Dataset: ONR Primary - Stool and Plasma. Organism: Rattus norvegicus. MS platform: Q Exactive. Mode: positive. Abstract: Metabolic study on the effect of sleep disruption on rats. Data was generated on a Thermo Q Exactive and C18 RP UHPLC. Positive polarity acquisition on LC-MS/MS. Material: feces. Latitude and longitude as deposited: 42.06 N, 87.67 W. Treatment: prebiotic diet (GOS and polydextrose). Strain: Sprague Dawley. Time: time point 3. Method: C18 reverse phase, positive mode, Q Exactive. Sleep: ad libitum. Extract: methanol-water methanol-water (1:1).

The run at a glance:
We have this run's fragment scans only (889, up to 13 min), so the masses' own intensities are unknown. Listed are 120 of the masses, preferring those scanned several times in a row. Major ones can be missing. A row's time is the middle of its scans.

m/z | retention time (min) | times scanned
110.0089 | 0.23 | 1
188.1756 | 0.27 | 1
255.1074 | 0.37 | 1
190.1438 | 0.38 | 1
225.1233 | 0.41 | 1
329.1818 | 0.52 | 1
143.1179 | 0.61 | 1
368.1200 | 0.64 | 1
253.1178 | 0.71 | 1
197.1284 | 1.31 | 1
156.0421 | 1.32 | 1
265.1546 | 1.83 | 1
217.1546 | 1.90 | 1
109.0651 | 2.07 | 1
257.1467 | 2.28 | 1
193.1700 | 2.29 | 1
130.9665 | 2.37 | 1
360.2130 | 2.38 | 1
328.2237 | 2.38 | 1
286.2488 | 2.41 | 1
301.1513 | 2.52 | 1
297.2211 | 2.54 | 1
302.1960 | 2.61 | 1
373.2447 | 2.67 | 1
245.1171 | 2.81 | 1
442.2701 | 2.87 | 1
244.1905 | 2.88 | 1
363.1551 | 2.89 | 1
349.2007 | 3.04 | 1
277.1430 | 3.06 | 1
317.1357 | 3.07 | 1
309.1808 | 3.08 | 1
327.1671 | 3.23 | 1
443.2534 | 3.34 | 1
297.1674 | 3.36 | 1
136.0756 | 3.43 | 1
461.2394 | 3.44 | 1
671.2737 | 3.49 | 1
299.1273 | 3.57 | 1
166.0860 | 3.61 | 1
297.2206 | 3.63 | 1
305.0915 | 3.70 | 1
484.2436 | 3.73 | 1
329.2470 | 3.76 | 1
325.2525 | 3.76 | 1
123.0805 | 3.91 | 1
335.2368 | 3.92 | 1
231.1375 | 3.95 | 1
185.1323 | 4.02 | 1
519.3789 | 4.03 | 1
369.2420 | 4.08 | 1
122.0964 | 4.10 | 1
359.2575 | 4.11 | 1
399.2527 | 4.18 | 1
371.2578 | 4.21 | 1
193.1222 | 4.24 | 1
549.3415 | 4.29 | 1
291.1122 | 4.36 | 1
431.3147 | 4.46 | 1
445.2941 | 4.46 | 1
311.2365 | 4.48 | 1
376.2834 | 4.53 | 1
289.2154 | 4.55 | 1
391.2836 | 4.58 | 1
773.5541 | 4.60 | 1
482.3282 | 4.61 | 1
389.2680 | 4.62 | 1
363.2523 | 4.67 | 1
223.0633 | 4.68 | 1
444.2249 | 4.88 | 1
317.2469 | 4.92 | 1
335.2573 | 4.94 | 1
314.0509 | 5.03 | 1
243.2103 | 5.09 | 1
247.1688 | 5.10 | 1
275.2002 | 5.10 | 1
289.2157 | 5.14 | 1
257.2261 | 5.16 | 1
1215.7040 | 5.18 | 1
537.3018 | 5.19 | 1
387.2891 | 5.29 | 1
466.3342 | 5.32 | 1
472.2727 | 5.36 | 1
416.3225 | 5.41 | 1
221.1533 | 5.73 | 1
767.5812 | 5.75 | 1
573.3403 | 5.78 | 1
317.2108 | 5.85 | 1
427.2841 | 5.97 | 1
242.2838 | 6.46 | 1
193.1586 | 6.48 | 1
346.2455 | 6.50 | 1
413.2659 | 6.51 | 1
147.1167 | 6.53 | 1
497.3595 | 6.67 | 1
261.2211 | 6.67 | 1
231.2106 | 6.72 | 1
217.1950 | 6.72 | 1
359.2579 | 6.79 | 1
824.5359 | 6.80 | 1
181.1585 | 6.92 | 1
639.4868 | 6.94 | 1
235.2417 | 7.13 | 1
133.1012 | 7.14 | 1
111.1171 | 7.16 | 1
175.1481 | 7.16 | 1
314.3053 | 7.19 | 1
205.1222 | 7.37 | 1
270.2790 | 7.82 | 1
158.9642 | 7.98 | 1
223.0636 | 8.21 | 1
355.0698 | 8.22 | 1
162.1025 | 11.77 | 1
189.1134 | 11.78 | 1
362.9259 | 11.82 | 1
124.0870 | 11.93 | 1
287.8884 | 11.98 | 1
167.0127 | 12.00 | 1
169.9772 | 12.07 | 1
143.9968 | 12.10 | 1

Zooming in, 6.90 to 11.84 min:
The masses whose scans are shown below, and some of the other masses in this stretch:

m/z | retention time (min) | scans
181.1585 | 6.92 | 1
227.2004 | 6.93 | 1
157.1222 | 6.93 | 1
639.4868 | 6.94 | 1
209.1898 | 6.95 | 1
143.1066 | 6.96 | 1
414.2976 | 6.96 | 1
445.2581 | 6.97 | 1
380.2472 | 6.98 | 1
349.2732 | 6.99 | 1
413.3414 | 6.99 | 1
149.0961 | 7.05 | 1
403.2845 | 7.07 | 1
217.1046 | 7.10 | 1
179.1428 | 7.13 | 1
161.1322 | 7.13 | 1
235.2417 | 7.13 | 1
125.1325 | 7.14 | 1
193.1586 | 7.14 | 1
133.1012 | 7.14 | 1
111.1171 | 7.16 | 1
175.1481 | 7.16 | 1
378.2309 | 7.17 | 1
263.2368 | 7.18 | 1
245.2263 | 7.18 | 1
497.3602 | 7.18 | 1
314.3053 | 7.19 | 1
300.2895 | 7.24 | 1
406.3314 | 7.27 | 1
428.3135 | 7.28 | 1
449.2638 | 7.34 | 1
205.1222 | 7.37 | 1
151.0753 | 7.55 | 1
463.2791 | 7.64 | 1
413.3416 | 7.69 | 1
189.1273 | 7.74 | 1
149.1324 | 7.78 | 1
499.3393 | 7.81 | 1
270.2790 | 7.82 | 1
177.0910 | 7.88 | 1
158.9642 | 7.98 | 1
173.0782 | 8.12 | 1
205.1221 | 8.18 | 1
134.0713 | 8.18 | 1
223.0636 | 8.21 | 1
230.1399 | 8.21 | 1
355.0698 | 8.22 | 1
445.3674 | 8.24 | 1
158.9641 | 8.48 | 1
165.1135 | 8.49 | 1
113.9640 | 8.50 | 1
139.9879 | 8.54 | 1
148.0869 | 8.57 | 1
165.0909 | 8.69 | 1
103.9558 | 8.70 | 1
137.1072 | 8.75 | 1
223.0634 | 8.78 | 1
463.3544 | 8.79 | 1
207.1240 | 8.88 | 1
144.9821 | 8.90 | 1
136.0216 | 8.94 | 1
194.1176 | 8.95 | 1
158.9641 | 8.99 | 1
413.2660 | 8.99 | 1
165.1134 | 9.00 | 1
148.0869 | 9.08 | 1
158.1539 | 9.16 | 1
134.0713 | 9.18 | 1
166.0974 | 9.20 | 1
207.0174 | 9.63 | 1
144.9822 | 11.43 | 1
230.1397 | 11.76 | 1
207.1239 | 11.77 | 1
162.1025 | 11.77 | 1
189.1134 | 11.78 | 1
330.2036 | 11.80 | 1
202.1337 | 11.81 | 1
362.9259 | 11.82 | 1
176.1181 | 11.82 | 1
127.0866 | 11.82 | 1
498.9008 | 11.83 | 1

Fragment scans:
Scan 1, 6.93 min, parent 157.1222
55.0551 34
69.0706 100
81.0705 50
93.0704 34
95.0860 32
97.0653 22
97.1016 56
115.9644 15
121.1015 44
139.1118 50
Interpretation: [M+H]+ of C9H16O2; a weak lead is Delta-nonalactone, CCCCC1CCCC(=O)O1 or something close to it. Estimated probability 0.50. Class: Lactones.
Ranked candidates for C9H16O2 [M+H]+: 0.28 Delta-nonalactone, CCCCC1CCCC(=O)O1; 0.14 -Nonanolactone, CCCCCC1CCC(=O)O1; 0.05 3-Methyl-4-octanolide, CCCCC1OC(=O)CC1C; 0.03 4-Hydroxynonenal, CCCCCC(O)C=CC=O; 0.50 none of these
Assigned peaks: 139.1118 C9H15O+ (H2O lost); 121.1015 C9H13+ (2 H2O lost); 97.1016 C7H13+ (C2H4O2 lost); 97.0653 C6H9O+ (C3H8O lost); 95.0860 C7H11+ (C2H6O2 lost); 93.0704 C7H9+; 81.0705 C6H9+ (C3H8O2 lost); 69.0706 C5H9+ (C4H8O2 lost); 55.0551 C4H7+

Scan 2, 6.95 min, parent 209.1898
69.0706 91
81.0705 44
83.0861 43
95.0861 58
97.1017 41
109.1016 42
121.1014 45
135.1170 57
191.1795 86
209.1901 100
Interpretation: Likely formula C14H26O2 ([M+H-H2O]+, ion C14H25O+). Estimated probability 0.89. Class: Fatty Acyls.
Assigned peaks: 209.1901 C14H25O+ (precursor); 191.1795 C14H23+ (H2O lost); 135.1170 C10H15+ (C4H10O lost); 121.1014 C9H13+ (C5H12O lost); 109.1016 C8H13+; 97.1017 C7H13+; 95.0861 C7H11+; 83.0861 C6H11+; 81.0705 C6H9+; 69.0706 C5H9+

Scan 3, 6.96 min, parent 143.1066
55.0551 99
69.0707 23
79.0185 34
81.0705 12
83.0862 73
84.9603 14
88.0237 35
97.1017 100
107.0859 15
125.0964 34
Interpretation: Likely formula C8H14O2 ([M+H]+, ion C8H15O2+). Estimated probability 0.95.
Ranked candidates for C8H14O2 [M+H]+: 0.26 CCCC1CCCC(=O)O1; 0.13 gamma-Octanolactone, CCCCC1CCC(=O)O1; 0.03 6,6-dimethyloxepan-2-one, CC1(C)CCCC(=O)OC1; 0.58 none of these
Assigned peaks: 125.0964 C8H13O+ (H2O lost); 107.0859 C8H11+ (2 H2O lost); 97.1017 C7H13+ (CH2O2 lost); 83.0862 C6H11+ (C2H4O2 lost); 81.0705 C6H9+ (C2H6O2 lost); 69.0707 C5H9+ (C3H6O2 lost); 55.0551 C4H7+ (C4H8O2 lost)

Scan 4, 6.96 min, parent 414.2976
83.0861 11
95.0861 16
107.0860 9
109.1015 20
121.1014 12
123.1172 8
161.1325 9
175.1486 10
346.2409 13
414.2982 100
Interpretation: Likely formula C24H41NO3 ([M+Na]+, ion C24H41NNaO3+). Estimated probability 0.92. Class: Benzene and substituted derivatives. This ion alone may not settle the call.
Assigned peaks: 414.2982 C24H41NNaO3+ (precursor); 175.1486 C13H19+; 161.1325 C12H17+; 123.1172 C9H15+; 121.1014 C9H13+; 109.1015 C8H13+; 107.0860 C8H11+; 95.0861 C7H11+; 83.0861 C6H11+

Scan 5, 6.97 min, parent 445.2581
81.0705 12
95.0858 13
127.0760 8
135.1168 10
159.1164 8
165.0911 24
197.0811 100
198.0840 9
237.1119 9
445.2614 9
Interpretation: Tentative composition C26H37O6+. Estimated probability 0.74.
Assigned peaks: 445.2614 C26H37O6+ (precursor); 237.1119 C13H17O4+; 197.0811 C10H13O4+; 165.0911 C10H13O2+; 159.1164 C12H15+; 135.1168 C10H15+; 127.0760 C7H11O2+; 95.0858 C7H11+; 81.0705 C6H9+

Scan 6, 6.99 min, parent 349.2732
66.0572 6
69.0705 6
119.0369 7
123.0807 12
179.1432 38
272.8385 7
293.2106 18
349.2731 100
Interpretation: Likely formula C22H36O3 ([M+H]+, ion C22H37O3+). Estimated probability 0.80.
Ranked candidates for C22H36O3 [M+H]+: 0.38 12,15-Epoxy-13,14-dimethyleicosa-10,12,14-trienoic acid, CCCCCc1oc(C=CCCCCCCCCC(=O)O)c(C)c1C; 0.62 none of these
Assigned peaks: 349.2731 C22H37O3+ (precursor); 179.1432 C12H19O+; 123.0807 C8H11O+; 69.0705 C5H9+

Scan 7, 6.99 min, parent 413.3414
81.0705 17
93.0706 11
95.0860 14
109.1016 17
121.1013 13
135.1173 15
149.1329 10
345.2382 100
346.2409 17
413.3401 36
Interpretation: The ion is C28H45O2+. This scan alone may not settle the call.

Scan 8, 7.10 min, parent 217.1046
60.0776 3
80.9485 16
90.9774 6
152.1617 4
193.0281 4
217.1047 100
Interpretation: Likely inorganic or metal-containing ion. This scan alone may not settle the call. Estimated probability 0.78.

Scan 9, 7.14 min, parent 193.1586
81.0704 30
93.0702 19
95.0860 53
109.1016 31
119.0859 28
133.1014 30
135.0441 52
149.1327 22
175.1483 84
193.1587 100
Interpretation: Likely formula C13H20O ([M+H]+, ion C13H21O+). Estimated probability 0.80.
Assigned peaks: 193.1587 C13H21O+ (precursor); 175.1483 C13H19+ (H2O lost); 149.1327 C11H17+ (C2H4O lost); 133.1014 C10H13+ (C3H8O lost); 119.0859 C9H11+ (C4H10O lost); 109.1016 C8H13+ (C5H8O lost); 95.0860 C7H11+ (C6H10O lost); 93.0702 C7H9+; 81.0704 C6H9+

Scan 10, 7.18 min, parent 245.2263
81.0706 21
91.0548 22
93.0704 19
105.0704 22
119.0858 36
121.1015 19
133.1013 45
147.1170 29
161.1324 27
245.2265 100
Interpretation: The ion is C18H29+. Estimated probability 1.00.
Assigned peaks: 245.2265 C18H29+ (precursor); 161.1324 C12H17+ (C6H12 lost); 147.1170 C11H15+ (C7H14 lost); 133.1013 C10H13+; 121.1015 C9H13+; 119.0858 C9H11+; 105.0704 C8H9+; 93.0704 C7H9+; 91.0548 C7H7+; 81.0706 C6H9+

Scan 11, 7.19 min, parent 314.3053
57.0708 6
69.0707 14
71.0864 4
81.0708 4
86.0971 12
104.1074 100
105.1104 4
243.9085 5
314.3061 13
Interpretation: Likely formula C19H39NO2 ([M+H]+, ion C19H40NO2+). Estimated probability 0.99.
Ranked candidates for C19H39NO2 [M+H]+: 0.16 N-[(2R)-1-hydroxy-3-methylbutan-2-yl]tetradecanamide, CCCCCCCCCCCCCC(=O)NC(CO)C(C)C; 0.84 none of these
Assigned peaks: 314.3061 C19H40NO2+ (precursor); 104.1074 C5H14NO+; 86.0971 C5H12N+; 69.0707 C5H9+; 57.0708 C4H9+

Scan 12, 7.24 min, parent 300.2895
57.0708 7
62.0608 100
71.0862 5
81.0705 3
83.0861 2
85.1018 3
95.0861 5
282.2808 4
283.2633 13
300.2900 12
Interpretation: Palmitoylethanolamide, C18H37NO2, [M+H]+, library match (level 2). SMILES CCCCCCCCCCCCCCCC(=O)NCCO The spectrum does not place double bonds or branches. (Organic acids and derivatives / Carboximidic acids and derivatives).
Assigned peaks: 300.2900 C18H38NO2+ (precursor); 283.2633 C18H35O2+ (NH3 lost); 282.2808 C18H36NO+ (H2O lost); 95.0861 C7H11+; 85.1018 C6H13+; 83.0861 C6H11+; 81.0705 C6H9+; 71.0862 C5H11+; 62.0608 C2H8NO+; 57.0708 C4H9+

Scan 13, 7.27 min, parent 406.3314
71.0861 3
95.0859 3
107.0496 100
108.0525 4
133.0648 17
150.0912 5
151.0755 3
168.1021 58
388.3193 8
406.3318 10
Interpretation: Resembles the [M+H]+ spectrum of 3-hydroxyoctadecanoyl 3-methoxytyramine (CCCCCCCCCCCCCCCC(O)CC(=O)NCCc1ccc(O)c(OC)c1, m/z 450.3578); the precursor differs by -C2H4O. So [M+H]+ of C25H43NO3. The formula is firmer than the structure.
Assigned peaks: 406.3318 C25H44NO3+ (precursor); 168.1021 C9H14NO2+; 151.0755 C9H11O2+; 107.0496 C7H7O+; 95.0859 C7H11+; 71.0861 C5H11+

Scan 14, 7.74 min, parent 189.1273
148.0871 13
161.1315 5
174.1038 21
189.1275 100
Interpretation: The ion is C13H17O+. Estimated probability 0.98.
Assigned peaks: 189.1275 C13H17O+ (precursor); 174.1038 C12H14O+•

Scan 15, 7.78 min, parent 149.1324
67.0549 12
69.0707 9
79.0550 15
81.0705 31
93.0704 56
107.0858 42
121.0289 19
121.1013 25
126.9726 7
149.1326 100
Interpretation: The ion is C11H17+. Estimated probability 1.00.
Assigned peaks: 149.1326 C11H17+ (precursor); 121.1013 C9H13+ (C2H4 lost); 107.0858 C8H11+ (C3H6 lost); 93.0704 C7H9+ (C4H8 lost); 81.0705 C6H9+ (C5H8 lost); 79.0550 C6H7+ (C5H10 lost); 69.0707 C5H9+ (C6H8 lost); 67.0549 C5H7+ (C6H10 lost)

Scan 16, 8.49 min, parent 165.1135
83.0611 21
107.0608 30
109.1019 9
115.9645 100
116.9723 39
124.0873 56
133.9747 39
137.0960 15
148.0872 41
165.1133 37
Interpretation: Tentative composition C8H13N4+.

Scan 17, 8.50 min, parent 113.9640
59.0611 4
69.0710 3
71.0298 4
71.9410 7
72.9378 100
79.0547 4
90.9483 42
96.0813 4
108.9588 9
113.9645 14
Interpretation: Reads as iron adduct ion (FeC2H4NO+). Estimated probability 0.97.

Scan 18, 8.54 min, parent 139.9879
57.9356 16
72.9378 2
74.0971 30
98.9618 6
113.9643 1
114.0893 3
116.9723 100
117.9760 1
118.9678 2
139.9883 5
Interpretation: Likely inorganic or metal-containing ion. This scan alone may not settle the call. Estimated probability 0.78.

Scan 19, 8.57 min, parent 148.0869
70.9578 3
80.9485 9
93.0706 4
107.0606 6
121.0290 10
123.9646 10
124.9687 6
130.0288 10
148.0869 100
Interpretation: Tentative composition C8H10N3+.

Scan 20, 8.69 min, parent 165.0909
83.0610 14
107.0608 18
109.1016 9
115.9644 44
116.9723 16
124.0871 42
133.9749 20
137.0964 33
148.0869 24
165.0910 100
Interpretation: Tentative composition C10H13O2+.

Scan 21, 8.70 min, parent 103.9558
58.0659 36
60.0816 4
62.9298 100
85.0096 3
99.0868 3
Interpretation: Likely inorganic or metal-containing ion. This scan alone may not settle the call. Estimated probability 0.76.

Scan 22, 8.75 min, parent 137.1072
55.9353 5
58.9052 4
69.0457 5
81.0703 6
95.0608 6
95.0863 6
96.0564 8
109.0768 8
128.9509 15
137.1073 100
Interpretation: Tentative composition C8H13N2+.

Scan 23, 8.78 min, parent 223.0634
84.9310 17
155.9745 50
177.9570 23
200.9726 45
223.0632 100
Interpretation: Likely metal adduct ion. Estimated probability 0.56.

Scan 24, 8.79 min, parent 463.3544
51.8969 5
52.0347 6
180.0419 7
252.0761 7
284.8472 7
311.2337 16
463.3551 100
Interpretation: Tentative composition C30H48NaO2+. This scan alone may not settle the call.

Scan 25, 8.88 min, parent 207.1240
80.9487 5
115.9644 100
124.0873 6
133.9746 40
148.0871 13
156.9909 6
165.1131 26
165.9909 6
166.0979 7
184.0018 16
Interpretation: The ion is C10H15N4O+. This ion alone may not settle the call. Some main peaks are unassigned, so the spectrum may be mixed.

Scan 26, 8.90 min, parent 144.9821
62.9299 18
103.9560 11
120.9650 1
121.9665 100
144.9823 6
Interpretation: Likely inorganic or metal-containing ion. Estimated probability 0.80.

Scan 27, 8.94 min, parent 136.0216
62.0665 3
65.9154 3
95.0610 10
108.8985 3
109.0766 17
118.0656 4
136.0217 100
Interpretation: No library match. No formula scored well.

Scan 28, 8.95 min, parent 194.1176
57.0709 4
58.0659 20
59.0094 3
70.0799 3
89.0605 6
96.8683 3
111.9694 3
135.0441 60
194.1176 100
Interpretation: Tentatively (4-carboxyphenyl)methyl-trimethylazanium, C[N+](C)(C)Cc1ccc(C(=O)O)cc1 (C11H16NO2, [M]+). Estimated probability 0.56.
Ranked candidates for C11H16NO2 [M]+: 0.56 (4-carboxyphenyl)methyl-trimethylazanium, C[N+](C)(C)Cc1ccc(C(=O)O)cc1; 0.06 (3-carboxyphenyl)methyl-trimethylazanium, C[N+](C)(C)Cc1cccc(C(=O)O)c1; 0.38 none of these
Assigned peaks: 194.1176 C11H16NO2+ (precursor); 135.0441 C8H7O2+ (C3H9N lost); 58.0659 C3H8N+; 57.0709 C4H9+

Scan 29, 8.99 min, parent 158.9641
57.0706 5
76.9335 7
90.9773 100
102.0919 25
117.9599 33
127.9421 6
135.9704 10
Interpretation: Likely salt cluster ion. This scan alone may not settle the call. Estimated probability 0.78.

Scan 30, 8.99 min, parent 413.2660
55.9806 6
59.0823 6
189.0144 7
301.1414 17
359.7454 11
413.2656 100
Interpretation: [M+Na]+ of C24H38O4; a weak lead is Diisooctyl phthalate, CC(C)CCCCCOC(=O)c1ccccc1C(=O)OCCCCCC(C)C or something close to it.

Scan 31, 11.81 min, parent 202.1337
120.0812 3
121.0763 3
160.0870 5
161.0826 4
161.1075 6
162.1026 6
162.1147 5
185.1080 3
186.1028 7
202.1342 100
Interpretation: The ion is C12H16N3+. Estimated probability 0.92.
Assigned peaks: 202.1342 C12H16N3+ (precursor); 186.1028 C11H12N3+ (CH4 lost); 185.1080 C12H13N2+ (NH3 lost); 162.1147 C10H14N2+•; 162.1026 C9H12N3+ (C3H4 lost); 161.1075 C10H13N2+ (C2H3N lost); 160.0870 C9H10N3+ (C3H6 lost); 121.0763 C7H9N2+ (C5H7N lost); 120.0812 C8H10N+ (C4H6N2 lost)

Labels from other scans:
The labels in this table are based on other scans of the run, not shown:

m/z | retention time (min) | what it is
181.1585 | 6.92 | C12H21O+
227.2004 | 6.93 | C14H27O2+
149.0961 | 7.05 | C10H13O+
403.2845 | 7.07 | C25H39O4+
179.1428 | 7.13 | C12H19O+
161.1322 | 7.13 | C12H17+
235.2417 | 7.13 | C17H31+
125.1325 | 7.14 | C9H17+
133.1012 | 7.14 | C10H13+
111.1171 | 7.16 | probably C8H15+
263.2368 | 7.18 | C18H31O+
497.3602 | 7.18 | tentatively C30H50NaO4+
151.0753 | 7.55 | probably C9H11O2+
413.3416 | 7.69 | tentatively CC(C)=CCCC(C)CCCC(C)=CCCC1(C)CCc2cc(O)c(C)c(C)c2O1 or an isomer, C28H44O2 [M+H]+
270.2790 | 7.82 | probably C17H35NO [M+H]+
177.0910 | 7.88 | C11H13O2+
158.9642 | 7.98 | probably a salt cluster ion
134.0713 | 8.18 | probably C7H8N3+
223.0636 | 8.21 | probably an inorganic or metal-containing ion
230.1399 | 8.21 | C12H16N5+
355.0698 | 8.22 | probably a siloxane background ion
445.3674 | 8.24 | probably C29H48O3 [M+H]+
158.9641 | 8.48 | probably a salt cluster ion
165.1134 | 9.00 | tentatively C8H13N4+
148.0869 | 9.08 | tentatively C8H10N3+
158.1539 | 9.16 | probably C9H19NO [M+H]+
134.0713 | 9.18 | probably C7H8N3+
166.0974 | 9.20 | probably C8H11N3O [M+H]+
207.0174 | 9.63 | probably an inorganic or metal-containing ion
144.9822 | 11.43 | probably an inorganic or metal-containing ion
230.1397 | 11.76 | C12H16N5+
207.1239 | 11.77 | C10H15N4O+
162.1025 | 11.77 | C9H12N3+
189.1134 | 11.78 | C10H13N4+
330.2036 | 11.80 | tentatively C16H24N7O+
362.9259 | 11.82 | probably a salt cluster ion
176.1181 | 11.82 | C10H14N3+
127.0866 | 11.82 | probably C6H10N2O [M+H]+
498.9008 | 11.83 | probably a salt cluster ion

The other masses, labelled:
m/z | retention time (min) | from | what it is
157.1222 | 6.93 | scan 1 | tentatively Delta-nonalactone or an isomer, C9H16O2 [M+H]+
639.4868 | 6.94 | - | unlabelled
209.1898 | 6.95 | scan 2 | probably C14H26O2 [M+H-H2O]+
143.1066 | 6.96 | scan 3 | probably C8H14O2 [M+H]+
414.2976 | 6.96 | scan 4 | probably C24H41NO3 [M+Na]+
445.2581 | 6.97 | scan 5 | tentatively C26H37O6+
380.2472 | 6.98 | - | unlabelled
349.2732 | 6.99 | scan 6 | probably C22H36O3 [M+H]+
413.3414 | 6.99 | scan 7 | probably C28H45O2+
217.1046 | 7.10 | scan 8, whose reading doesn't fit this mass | unlabelled
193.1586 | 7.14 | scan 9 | probably C13H20O [M+H]+
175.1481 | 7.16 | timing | probably [M+H-H2O]+ of the molecule that gives 193.1586 (C13H20O)
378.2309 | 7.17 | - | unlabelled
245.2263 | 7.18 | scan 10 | C18H29+
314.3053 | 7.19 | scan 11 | probably C19H39NO2 [M+H]+
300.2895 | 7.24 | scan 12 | putatively Palmitoylethanolamide or an isomer, C18H37NO2 [M+H]+
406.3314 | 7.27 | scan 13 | probably C25H43NO3 [M+H]+
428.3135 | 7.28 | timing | probably [M+Na]+ of the molecule that gives 406.3314 (C25H43NO3)
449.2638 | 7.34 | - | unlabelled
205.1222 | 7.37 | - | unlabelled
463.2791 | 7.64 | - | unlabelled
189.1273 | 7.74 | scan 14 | C13H17O+
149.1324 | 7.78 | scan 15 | C11H17+
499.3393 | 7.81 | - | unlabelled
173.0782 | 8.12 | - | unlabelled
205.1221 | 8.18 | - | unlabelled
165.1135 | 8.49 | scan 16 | tentatively C8H13N4+
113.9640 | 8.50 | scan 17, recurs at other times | probably an iron adduct ion (perhaps background, or a peak's tail)
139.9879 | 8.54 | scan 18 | probably an inorganic or metal-containing ion
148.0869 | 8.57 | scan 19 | tentatively C8H10N3+
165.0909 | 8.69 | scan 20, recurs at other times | tentatively C10H13O2+ (perhaps background, or a peak's tail)
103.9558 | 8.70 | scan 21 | probably an inorganic or metal-containing ion
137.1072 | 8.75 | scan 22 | tentatively C8H13N2+
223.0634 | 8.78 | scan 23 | probably a metal adduct ion
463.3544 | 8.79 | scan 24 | tentatively C30H48NaO2+
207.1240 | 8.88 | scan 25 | probably C10H15N4O+ (the spectrum may be mixed)
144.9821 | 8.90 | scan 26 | probably an inorganic or metal-containing ion
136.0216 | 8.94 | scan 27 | unlabelled
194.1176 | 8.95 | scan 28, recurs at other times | tentatively (4-carboxyphenyl)methyl-trimethylazanium, C11H16NO2 [M]+, usually a lab contaminant (perhaps background, or a peak's tail)
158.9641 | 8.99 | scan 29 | probably a salt cluster ion
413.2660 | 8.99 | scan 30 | tentatively Diisooctyl phthalate or an isomer, C24H38O4 [M+Na]+, usually a lab contaminant
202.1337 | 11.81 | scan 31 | C12H16N3+

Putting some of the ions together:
- At 7.14 min, 2 masses probably come from one molecule, C13H20O: 193.1586 [M+H]+ and 175.1481 [M+H-H2O]+.
- At 7.27 min, 2 masses probably come from one molecule, C25H43NO3: 406.3314 [M+H]+ and 428.3135 [M+Na]+.